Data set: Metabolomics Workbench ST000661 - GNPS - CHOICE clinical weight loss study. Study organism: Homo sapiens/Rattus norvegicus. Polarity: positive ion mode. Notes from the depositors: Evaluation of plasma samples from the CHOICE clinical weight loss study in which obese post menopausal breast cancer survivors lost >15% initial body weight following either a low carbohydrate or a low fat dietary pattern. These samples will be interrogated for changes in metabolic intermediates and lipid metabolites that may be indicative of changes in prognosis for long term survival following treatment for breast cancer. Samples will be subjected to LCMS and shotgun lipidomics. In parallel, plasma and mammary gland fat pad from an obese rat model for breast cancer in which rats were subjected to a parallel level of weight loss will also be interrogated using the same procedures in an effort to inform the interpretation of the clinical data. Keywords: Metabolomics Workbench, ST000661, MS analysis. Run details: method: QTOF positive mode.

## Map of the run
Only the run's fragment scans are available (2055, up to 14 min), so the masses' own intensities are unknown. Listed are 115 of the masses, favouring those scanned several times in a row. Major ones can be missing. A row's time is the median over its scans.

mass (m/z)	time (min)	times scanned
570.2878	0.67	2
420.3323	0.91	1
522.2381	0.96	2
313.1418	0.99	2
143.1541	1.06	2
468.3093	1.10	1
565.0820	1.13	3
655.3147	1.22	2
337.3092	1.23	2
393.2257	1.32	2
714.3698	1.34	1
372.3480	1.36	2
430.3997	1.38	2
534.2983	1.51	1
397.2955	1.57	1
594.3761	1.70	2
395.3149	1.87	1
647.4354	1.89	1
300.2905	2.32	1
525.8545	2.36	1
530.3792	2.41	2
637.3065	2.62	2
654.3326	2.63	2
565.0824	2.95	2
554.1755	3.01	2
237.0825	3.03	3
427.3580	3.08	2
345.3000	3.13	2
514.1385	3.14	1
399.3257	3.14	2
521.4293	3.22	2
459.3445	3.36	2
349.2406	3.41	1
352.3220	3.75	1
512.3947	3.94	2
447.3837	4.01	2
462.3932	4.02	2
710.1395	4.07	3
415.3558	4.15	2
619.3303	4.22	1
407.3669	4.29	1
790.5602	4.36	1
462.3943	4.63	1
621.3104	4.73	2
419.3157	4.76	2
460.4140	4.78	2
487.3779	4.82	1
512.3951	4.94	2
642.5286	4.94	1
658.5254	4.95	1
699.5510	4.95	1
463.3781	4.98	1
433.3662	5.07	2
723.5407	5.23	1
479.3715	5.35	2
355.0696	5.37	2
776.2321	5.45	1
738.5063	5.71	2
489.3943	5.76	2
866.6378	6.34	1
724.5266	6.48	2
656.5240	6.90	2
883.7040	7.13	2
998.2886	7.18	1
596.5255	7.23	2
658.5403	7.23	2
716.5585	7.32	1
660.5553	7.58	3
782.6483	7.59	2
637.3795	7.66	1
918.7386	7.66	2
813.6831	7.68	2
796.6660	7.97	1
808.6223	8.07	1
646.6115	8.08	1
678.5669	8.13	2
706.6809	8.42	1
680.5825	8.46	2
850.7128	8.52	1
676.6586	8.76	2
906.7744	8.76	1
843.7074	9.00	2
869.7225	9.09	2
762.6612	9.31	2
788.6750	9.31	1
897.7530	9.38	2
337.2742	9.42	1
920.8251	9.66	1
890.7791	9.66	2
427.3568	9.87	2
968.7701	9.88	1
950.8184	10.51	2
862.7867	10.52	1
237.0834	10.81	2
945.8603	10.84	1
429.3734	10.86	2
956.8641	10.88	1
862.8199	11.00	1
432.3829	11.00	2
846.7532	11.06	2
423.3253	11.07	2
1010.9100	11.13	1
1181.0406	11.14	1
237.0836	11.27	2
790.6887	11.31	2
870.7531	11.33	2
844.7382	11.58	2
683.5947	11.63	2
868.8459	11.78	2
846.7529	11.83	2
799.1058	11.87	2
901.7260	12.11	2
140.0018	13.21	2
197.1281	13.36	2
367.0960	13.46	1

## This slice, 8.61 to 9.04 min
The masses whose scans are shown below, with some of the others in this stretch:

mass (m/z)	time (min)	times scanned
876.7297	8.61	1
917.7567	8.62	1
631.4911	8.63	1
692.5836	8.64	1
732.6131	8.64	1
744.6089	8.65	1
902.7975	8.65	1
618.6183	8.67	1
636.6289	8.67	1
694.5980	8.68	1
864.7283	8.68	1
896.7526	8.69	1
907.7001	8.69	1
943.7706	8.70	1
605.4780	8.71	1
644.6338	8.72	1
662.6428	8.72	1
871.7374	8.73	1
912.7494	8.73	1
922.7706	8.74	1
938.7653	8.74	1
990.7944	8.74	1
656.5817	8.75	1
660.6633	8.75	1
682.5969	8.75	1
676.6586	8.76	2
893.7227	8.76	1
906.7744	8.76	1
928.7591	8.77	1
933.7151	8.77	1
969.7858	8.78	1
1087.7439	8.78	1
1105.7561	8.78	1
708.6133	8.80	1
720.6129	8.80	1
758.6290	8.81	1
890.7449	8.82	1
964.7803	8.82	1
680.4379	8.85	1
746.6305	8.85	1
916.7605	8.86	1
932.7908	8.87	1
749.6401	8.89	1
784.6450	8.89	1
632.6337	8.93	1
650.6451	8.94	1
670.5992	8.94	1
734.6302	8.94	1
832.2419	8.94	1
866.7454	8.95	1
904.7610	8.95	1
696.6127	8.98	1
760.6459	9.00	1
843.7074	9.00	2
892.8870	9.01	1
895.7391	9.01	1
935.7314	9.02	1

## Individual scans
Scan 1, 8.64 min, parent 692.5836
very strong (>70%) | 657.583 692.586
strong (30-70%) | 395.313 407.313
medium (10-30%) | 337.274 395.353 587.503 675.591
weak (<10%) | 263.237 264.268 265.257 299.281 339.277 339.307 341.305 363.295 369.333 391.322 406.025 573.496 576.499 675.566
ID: Best ion formula, uncertain: C42H78NO6+. A better scan would help confirm this.

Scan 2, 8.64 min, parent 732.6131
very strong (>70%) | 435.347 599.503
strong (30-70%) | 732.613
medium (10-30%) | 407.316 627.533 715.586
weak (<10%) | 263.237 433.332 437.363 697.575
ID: Level 3: TG 42:4 | C45H78O6 | [M+NH4]+.
Assigned peaks: 263.237: C18H31O+; 407.316: C25H43O4+; 433.332: C27H45O4+; 435.347: C27H47O4+; 437.363: C27H49O4+; 599.503: C39H67O4+; 627.533: C41H71O4+; 715.586: C45H79O6+ (loss of NH3); 732.613: C45H82NO6+ (precursor)

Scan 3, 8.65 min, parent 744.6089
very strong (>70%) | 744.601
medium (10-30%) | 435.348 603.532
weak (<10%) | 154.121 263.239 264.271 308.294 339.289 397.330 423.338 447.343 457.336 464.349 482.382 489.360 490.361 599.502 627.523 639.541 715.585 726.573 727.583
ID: Lipid: TG 43:5 (C46H78O6, [M+NH4]+).
Assigned peaks: 263.239: C18H31O+; 308.294: C20H38NO+; 339.289: C21H39O3+; 397.330: C24H45O4+; 435.348: C27H47O4+; 464.349: C28H48O5+•; 489.360: C30H49O5+; 599.502: C39H67O4+; 639.541: C45H69NO+•; 715.585: C45H79O6+ (loss of CH3N)

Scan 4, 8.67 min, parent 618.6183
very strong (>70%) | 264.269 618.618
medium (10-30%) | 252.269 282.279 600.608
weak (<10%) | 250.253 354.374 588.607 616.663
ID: Ion formula C41H80NO2+; adduct and structure open. (p = 1.00). Likely class: Sphingolipids.
Assigned peaks: 250.253: C17H32N+; 252.269: C17H34N+; 264.269: C18H34N+; 282.279: C18H36NO+; 354.374: C23H48NO+; 588.607: C40H78NO+ (loss of CH2O); 600.608: C41H78NO+ (loss of H2O); 618.618: C41H80NO2+ (precursor)

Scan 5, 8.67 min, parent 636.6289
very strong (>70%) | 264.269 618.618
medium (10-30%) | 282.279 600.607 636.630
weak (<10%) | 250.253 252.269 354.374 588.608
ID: Level 3: Cer 18:1;O2/23:0 | C41H81NO3 | [M+H]+.
Assigned peaks: 250.253: C17H32N+; 252.269: C17H34N+; 264.269: C18H34N+; 282.279: C18H36NO+; 600.607: C41H78NO+ (loss of 2 H2O); 618.618: C41H80NO2+ (loss of H2O); 636.630: C41H82NO3+ (precursor)

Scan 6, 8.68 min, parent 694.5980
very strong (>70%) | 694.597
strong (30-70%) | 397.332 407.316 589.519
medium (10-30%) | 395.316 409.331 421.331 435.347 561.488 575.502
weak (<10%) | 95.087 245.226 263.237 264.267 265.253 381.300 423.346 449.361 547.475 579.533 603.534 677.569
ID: Lipid: TG 39:2 (C42H76O6, [M+NH4]+). Sum composition; the individual chains are not resolved.
Assigned peaks: 263.237: C18H31O+; 395.316: C24H43O4+; 397.332: C24H45O4+; 407.316: C25H43O4+; 409.331: C25H45O4+; 421.331: C26H45O4+; 435.347: C27H47O4+; 547.475: C35H63O4+; 561.488: C36H65O4+; 575.502: C37H67O4+; 579.533: C37H71O4+; 589.519: C38H69O4+; 603.534: C39H71O4+ (loss of C3H9NO2); 694.597: C42H80NO6+ (precursor)

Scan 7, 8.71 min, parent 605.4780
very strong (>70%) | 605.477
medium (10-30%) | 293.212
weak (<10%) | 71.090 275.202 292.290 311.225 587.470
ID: Best ion formula, uncertain: C37H65O6+. (p = 0.75).
Assigned peaks: 275.202: C18H27O2+; 293.212: C18H29O3+; 587.470: C37H63O5+ (loss of H2O); 605.477: C37H65O6+ (precursor)

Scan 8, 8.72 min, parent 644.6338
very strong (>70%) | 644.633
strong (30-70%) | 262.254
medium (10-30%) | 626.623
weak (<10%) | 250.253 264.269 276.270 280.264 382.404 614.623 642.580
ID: Ion formula C43H82NO2+; adduct and structure open. (p = 0.97).
Assigned peaks: 250.253: C17H32N+; 262.254: C18H32N+; 276.270: C19H34N+; 280.264: C18H34NO+; 614.623: C42H80NO+ (loss of CH2O); 626.623: C43H80NO+ (loss of H2O); 644.633: C43H82NO2+ (precursor)

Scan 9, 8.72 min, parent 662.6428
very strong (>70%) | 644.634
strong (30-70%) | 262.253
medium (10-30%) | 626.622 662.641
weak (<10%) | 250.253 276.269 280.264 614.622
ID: Ion C43H84NO3+, likely [M+H]+ of C43H83NO3; structure open. (p = 0.98).
Assigned peaks: 250.253: C17H32N+; 262.253: C18H32N+; 280.264: C18H34NO+; 626.622: C43H80NO+ (loss of 2 H2O); 644.634: C43H82NO2+ (loss of H2O); 662.641: C43H84NO3+ (precursor)

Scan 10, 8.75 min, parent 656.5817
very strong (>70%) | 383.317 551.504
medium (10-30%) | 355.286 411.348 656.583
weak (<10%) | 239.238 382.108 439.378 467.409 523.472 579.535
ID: triacylglycerol; TG 36:0; C39H74O6; [M+NH4]+.
Assigned peaks: 239.238: C16H31O+; 355.286: C21H39O4+; 383.317: C23H43O4+; 411.348: C25H47O4+; 523.472: C33H63O4+; 551.504: C35H67O4+; 656.583: C39H78NO6+ (precursor)

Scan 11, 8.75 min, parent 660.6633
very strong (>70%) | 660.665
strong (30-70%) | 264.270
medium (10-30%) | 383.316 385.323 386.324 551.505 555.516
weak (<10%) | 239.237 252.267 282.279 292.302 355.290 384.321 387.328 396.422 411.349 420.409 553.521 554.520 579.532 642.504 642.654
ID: Lipid: Cer 18:1;O2/26:0 (C44H87NO3, [M+H-H2O]+).
Assigned peaks: 239.237: C16H31O+; 264.270: C18H34N+; 282.279: C18H36NO+; 292.302: C20H38N+; 396.422: C26H54NO+; 642.654: C44H84NO+ (loss of H2O); 660.665: C44H86NO2+ (precursor)

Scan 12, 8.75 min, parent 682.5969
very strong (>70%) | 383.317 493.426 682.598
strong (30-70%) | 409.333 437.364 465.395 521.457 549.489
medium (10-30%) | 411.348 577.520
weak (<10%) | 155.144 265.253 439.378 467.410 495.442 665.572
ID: [M+NH4]+ of TG 38:1, C41H76O6 (rule-based lipid annotation).
Assigned peaks: 383.317: C23H43O4+; 409.333: C25H45O4+; 411.348: C25H47O4+; 437.364: C27H49O4+; 439.378: C27H51O4+; 465.395: C29H53O4+; 467.410: C29H55O4+; 493.426: C31H57O4+; 495.442: C31H59O4+; 521.457: C33H61O4+; 549.489: C35H65O4+; 577.520: C37H69O4+; 682.598: C41H80NO6+ (precursor)

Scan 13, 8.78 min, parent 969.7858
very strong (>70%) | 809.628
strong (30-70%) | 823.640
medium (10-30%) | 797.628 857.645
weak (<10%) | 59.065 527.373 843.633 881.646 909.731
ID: Ion formula C59H105N2O8+; adduct and structure open. Another ion of the same compound would help confirm this. (p = 0.97).
Assigned peaks: 797.628: C50H85O7+; 809.628: C51H85O7+; 909.731: C56H97N2O7+ (loss of C3H8O)

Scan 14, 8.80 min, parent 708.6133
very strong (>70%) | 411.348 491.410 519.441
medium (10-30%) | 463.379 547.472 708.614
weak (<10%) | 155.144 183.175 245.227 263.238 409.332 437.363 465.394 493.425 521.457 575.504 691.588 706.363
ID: Level 3: TG 40:2 | C43H78O6 | [M+NH4]+.
Assigned peaks: 155.144: C10H19O+; 183.175: C12H23O+; 263.238: C18H31O+; 409.332: C25H45O4+; 411.348: C25H47O4+; 437.363: C27H49O4+; 463.379: C29H51O4+; 491.410: C31H55O4+; 519.441: C33H59O4+; 547.472: C35H63O4+; 708.614: C43H82NO6+ (precursor)

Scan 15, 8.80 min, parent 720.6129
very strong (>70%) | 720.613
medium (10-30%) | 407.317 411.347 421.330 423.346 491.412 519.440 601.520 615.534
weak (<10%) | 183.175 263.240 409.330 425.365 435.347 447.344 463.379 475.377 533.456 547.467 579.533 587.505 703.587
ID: [M+NH4]+ of TG 41:3, C44H78O6 (rule-based lipid annotation). Sum composition; the individual chains are not resolved.
Assigned peaks: 183.175: C12H23O+; 407.317: C25H43O4+; 409.330: C25H45O4+; 411.347: C25H47O4+; 421.330: C26H45O4+; 423.346: C26H47O4+; 425.365: C26H49O4+; 435.347: C27H47O4+; 463.379: C29H51O4+; 475.377: C30H51O4+; 491.412: C31H55O4+; 519.440: C33H59O4+; 533.456: C34H61O4+; 587.505: C38H67O4+; 601.520: C39H69O4+; 615.534: C40H71O4+; 703.587: C44H79O6+ (loss of NH3); 720.613: C44H82NO6+ (precursor)

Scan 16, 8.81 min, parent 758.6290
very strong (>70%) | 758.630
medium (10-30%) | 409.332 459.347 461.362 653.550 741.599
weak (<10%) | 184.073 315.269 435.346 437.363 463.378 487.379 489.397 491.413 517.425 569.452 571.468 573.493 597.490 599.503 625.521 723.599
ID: Lipid: TG 44:5 (C47H80O6, [M+NH4]+).
Assigned peaks: 315.269: C22H35O+; 409.332: C25H45O4+; 435.346: C27H47O4+; 437.363: C27H49O4+; 459.347: C29H47O4+; 461.362: C29H49O4+; 463.378: C29H51O4+; 487.379: C31H51O4+; 489.397: C31H53O4+; 491.413: C31H55O4+; 517.425: C33H57O4+; 597.490: C39H65O4+; 599.503: C39H67O4+; 625.521: C41H69O4+; 653.550: C43H73O4+; 758.630: C47H84NO6+ (precursor)

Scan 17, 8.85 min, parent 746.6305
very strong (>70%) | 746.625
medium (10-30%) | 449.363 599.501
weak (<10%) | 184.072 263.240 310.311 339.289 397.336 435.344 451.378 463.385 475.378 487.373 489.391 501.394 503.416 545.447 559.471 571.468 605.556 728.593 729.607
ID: Lipid: TG 43:4 (C46H80O6, [M+NH4]+).
Assigned peaks: 310.311: C20H40NO+; 339.289: C21H39O3+; 449.363: C28H49O4+; 451.378: C28H51O4+; 475.378: C30H51O4+; 501.394: C32H53O4+; 545.447: C34H59NO4+•; 559.471: C36H63O4+; 729.607: C46H81O6+ (loss of NH3); 746.625: C46H84NO6+ (precursor)

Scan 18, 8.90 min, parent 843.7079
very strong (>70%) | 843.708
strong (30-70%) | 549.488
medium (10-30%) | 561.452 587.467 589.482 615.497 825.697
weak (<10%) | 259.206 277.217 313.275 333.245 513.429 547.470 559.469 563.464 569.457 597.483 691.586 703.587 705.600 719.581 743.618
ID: Best ion formula, uncertain: C53H95O7+. Another ion of the same compound would help confirm this. (p = 0.79).
Assigned peaks: 277.217: C18H29O2+; 547.470: C35H63O4+; 549.488: C35H65O4+; 561.452: C35H61O5+; 587.467: C37H63O5+; 589.482: C37H65O5+; 615.497: C39H67O5+; 703.587: C44H79O6+; 719.581: C44H79O7+; 825.697: C53H93O6+ (loss of H2O); 843.708: C53H95O7+ (precursor)

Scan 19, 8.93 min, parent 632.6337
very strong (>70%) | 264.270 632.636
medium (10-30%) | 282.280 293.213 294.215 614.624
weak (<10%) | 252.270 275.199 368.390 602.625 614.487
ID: Ion formula C42H82NO2+; adduct and structure open. (p = 1.00). Likely class: Sphingolipids.
Assigned peaks: 252.270: C17H34N+; 264.270: C18H34N+; 282.280: C18H36NO+; 368.390: C24H50NO+; 602.625: C41H80NO+ (loss of CH2O); 614.624: C42H80NO+ (loss of H2O); 632.636: C42H82NO2+ (precursor)

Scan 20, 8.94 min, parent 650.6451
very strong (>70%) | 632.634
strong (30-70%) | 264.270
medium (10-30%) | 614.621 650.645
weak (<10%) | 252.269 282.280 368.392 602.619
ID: Lipid: Cer 18:1;O2/24:0 (C42H83NO3, [M+H]+).
Assigned peaks: 252.269: C17H34N+; 264.270: C18H34N+; 282.280: C18H36NO+; 632.634: C42H82NO2+ (loss of H2O); 650.645: C42H84NO3+ (precursor)

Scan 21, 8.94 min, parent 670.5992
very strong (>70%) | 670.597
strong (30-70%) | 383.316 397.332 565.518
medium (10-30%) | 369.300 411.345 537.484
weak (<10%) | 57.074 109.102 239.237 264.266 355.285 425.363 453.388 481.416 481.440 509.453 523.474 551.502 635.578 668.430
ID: Level 3: TG 37:0 | C40H76O6 | [M+NH4]+.
Assigned peaks: 369.300: C22H41O4+; 383.316: C23H43O4+; 397.332: C24H45O4+; 425.363: C26H49O4+; 523.474: C33H63O4+; 551.502: C35H67O4+; 565.518: C36H69O4+; 670.597: C40H80NO6+ (precursor)

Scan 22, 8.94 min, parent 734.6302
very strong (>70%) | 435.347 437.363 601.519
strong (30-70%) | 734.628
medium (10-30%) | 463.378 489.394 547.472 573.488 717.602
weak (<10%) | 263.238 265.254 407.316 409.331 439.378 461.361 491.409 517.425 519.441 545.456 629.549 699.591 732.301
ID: triacylglycerol; TG 42:3; C45H80O6; [M+NH4]+.
Assigned peaks: 263.238: C18H31O+; 407.316: C25H43O4+; 435.347: C27H47O4+; 437.363: C27H49O4+; 439.378: C27H51O4+; 463.378: C29H51O4+; 489.394: C31H53O4+; 491.409: C31H55O4+; 517.425: C33H57O4+; 519.441: C33H59O4+; 545.456: C35H61O4+; 547.472: C35H63O4+; 573.488: C37H65O4+; 601.519: C39H69O4+; 629.549: C41H73O4+; 717.602: C45H81O6+ (loss of NH3); 734.628: C45H84NO6+ (precursor)

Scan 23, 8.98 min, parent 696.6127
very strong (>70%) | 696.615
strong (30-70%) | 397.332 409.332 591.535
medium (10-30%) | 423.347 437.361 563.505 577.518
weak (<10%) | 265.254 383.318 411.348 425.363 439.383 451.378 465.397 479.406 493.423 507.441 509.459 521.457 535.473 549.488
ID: Level 3: TG 39:1 | C42H78O6 | [M+NH4]+.
Assigned peaks: 265.254: C18H33O+; 383.318: C23H43O4+; 397.332: C24H45O4+; 409.332: C25H45O4+; 411.348: C25H47O4+; 423.347: C26H47O4+; 425.363: C26H49O4+; 437.361: C27H49O4+; 451.378: C28H51O4+; 507.441: C32H59O4+; 509.459: C32H61O4+; 521.457: C33H61O4+; 535.473: C34H63O4+; 549.488: C35H65O4+; 563.505: C36H67O4+; 577.518: C37H69O4+; 591.535: C38H71O4+; 696.615: C42H82NO6+ (precursor)

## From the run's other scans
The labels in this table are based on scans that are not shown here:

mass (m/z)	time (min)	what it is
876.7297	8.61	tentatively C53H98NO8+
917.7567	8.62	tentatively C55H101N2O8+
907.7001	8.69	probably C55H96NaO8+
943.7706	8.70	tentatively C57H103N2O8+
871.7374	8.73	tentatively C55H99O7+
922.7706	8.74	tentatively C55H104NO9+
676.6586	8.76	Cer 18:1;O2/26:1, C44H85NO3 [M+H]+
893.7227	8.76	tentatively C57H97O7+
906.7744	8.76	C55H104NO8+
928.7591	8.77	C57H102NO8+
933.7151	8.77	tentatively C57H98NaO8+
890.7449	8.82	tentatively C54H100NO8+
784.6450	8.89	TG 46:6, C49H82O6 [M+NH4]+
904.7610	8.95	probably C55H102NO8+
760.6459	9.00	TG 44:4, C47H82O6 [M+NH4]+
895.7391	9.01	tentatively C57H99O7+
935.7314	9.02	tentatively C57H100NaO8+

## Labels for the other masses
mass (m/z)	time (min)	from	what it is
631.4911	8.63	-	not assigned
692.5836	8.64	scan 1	tentatively C42H78NO6+
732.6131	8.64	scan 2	TG 42:4, C45H78O6 [M+NH4]+
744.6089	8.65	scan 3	TG 43:5, C46H78O6 [M+NH4]+
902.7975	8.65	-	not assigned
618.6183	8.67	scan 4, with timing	probably [M+H-H2O]+ of the molecule that gives 636.6289 (Cer 18:1;O2/23:0)
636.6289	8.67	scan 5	Cer 18:1;O2/23:0, C41H81NO3 [M+H]+
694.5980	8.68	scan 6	TG 39:2, C42H76O6 [M+NH4]+
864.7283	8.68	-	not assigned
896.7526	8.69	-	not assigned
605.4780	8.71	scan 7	tentatively C37H65O6+
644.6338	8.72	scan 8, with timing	probably [M+H-H2O]+ of the molecule that gives 662.6428 (C43H83NO3)
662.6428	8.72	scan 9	probably C43H83NO3 [M+H]+
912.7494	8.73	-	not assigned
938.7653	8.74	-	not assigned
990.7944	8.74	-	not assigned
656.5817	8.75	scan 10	TG 36:0, C39H74O6 [M+NH4]+
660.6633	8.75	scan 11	Cer 18:1;O2/26:0, C44H87NO3 [M+H-H2O]+
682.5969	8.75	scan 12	TG 38:1, C41H76O6 [M+NH4]+
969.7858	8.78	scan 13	probably C59H105N2O8+
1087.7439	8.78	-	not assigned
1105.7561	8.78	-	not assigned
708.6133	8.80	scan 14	TG 40:2, C43H78O6 [M+NH4]+
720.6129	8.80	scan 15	TG 41:3, C44H78O6 [M+NH4]+
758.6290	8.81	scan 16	TG 44:5, C47H80O6 [M+NH4]+
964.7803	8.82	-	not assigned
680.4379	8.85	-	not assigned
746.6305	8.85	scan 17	TG 43:4, C46H80O6 [M+NH4]+
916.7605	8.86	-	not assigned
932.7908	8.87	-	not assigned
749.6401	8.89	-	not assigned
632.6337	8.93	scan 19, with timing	probably [M+H-H2O]+ of the molecule that gives 650.6451 (Cer 18:1;O2/24:0)
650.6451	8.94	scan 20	Cer 18:1;O2/24:0, C42H83NO3 [M+H]+
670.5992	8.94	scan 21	TG 37:0, C40H76O6 [M+NH4]+
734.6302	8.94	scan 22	TG 42:3, C45H80O6 [M+NH4]+
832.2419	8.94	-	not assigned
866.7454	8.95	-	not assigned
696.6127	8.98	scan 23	TG 39:1, C42H78O6 [M+NH4]+
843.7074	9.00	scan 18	tentatively C53H95O7+
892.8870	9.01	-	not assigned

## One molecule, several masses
- At 8.67 min, 2 masses probably come from one molecule, Cer 18:1;O2/23:0 (C41H81NO3): 636.6289 [M+H]+ and 618.6183 [M+H-H2O]+.
- At 8.72 min, 2 masses probably come from one molecule, C43H83NO3: 662.6428 [M+H]+ and 644.6338 [M+H-H2O]+.
- At 8.94 min, 2 masses probably come from one molecule, Cer 18:1;O2/24:0 (C42H83NO3): 650.6451 [M+H]+ and 632.6337 [M+H-H2O]+.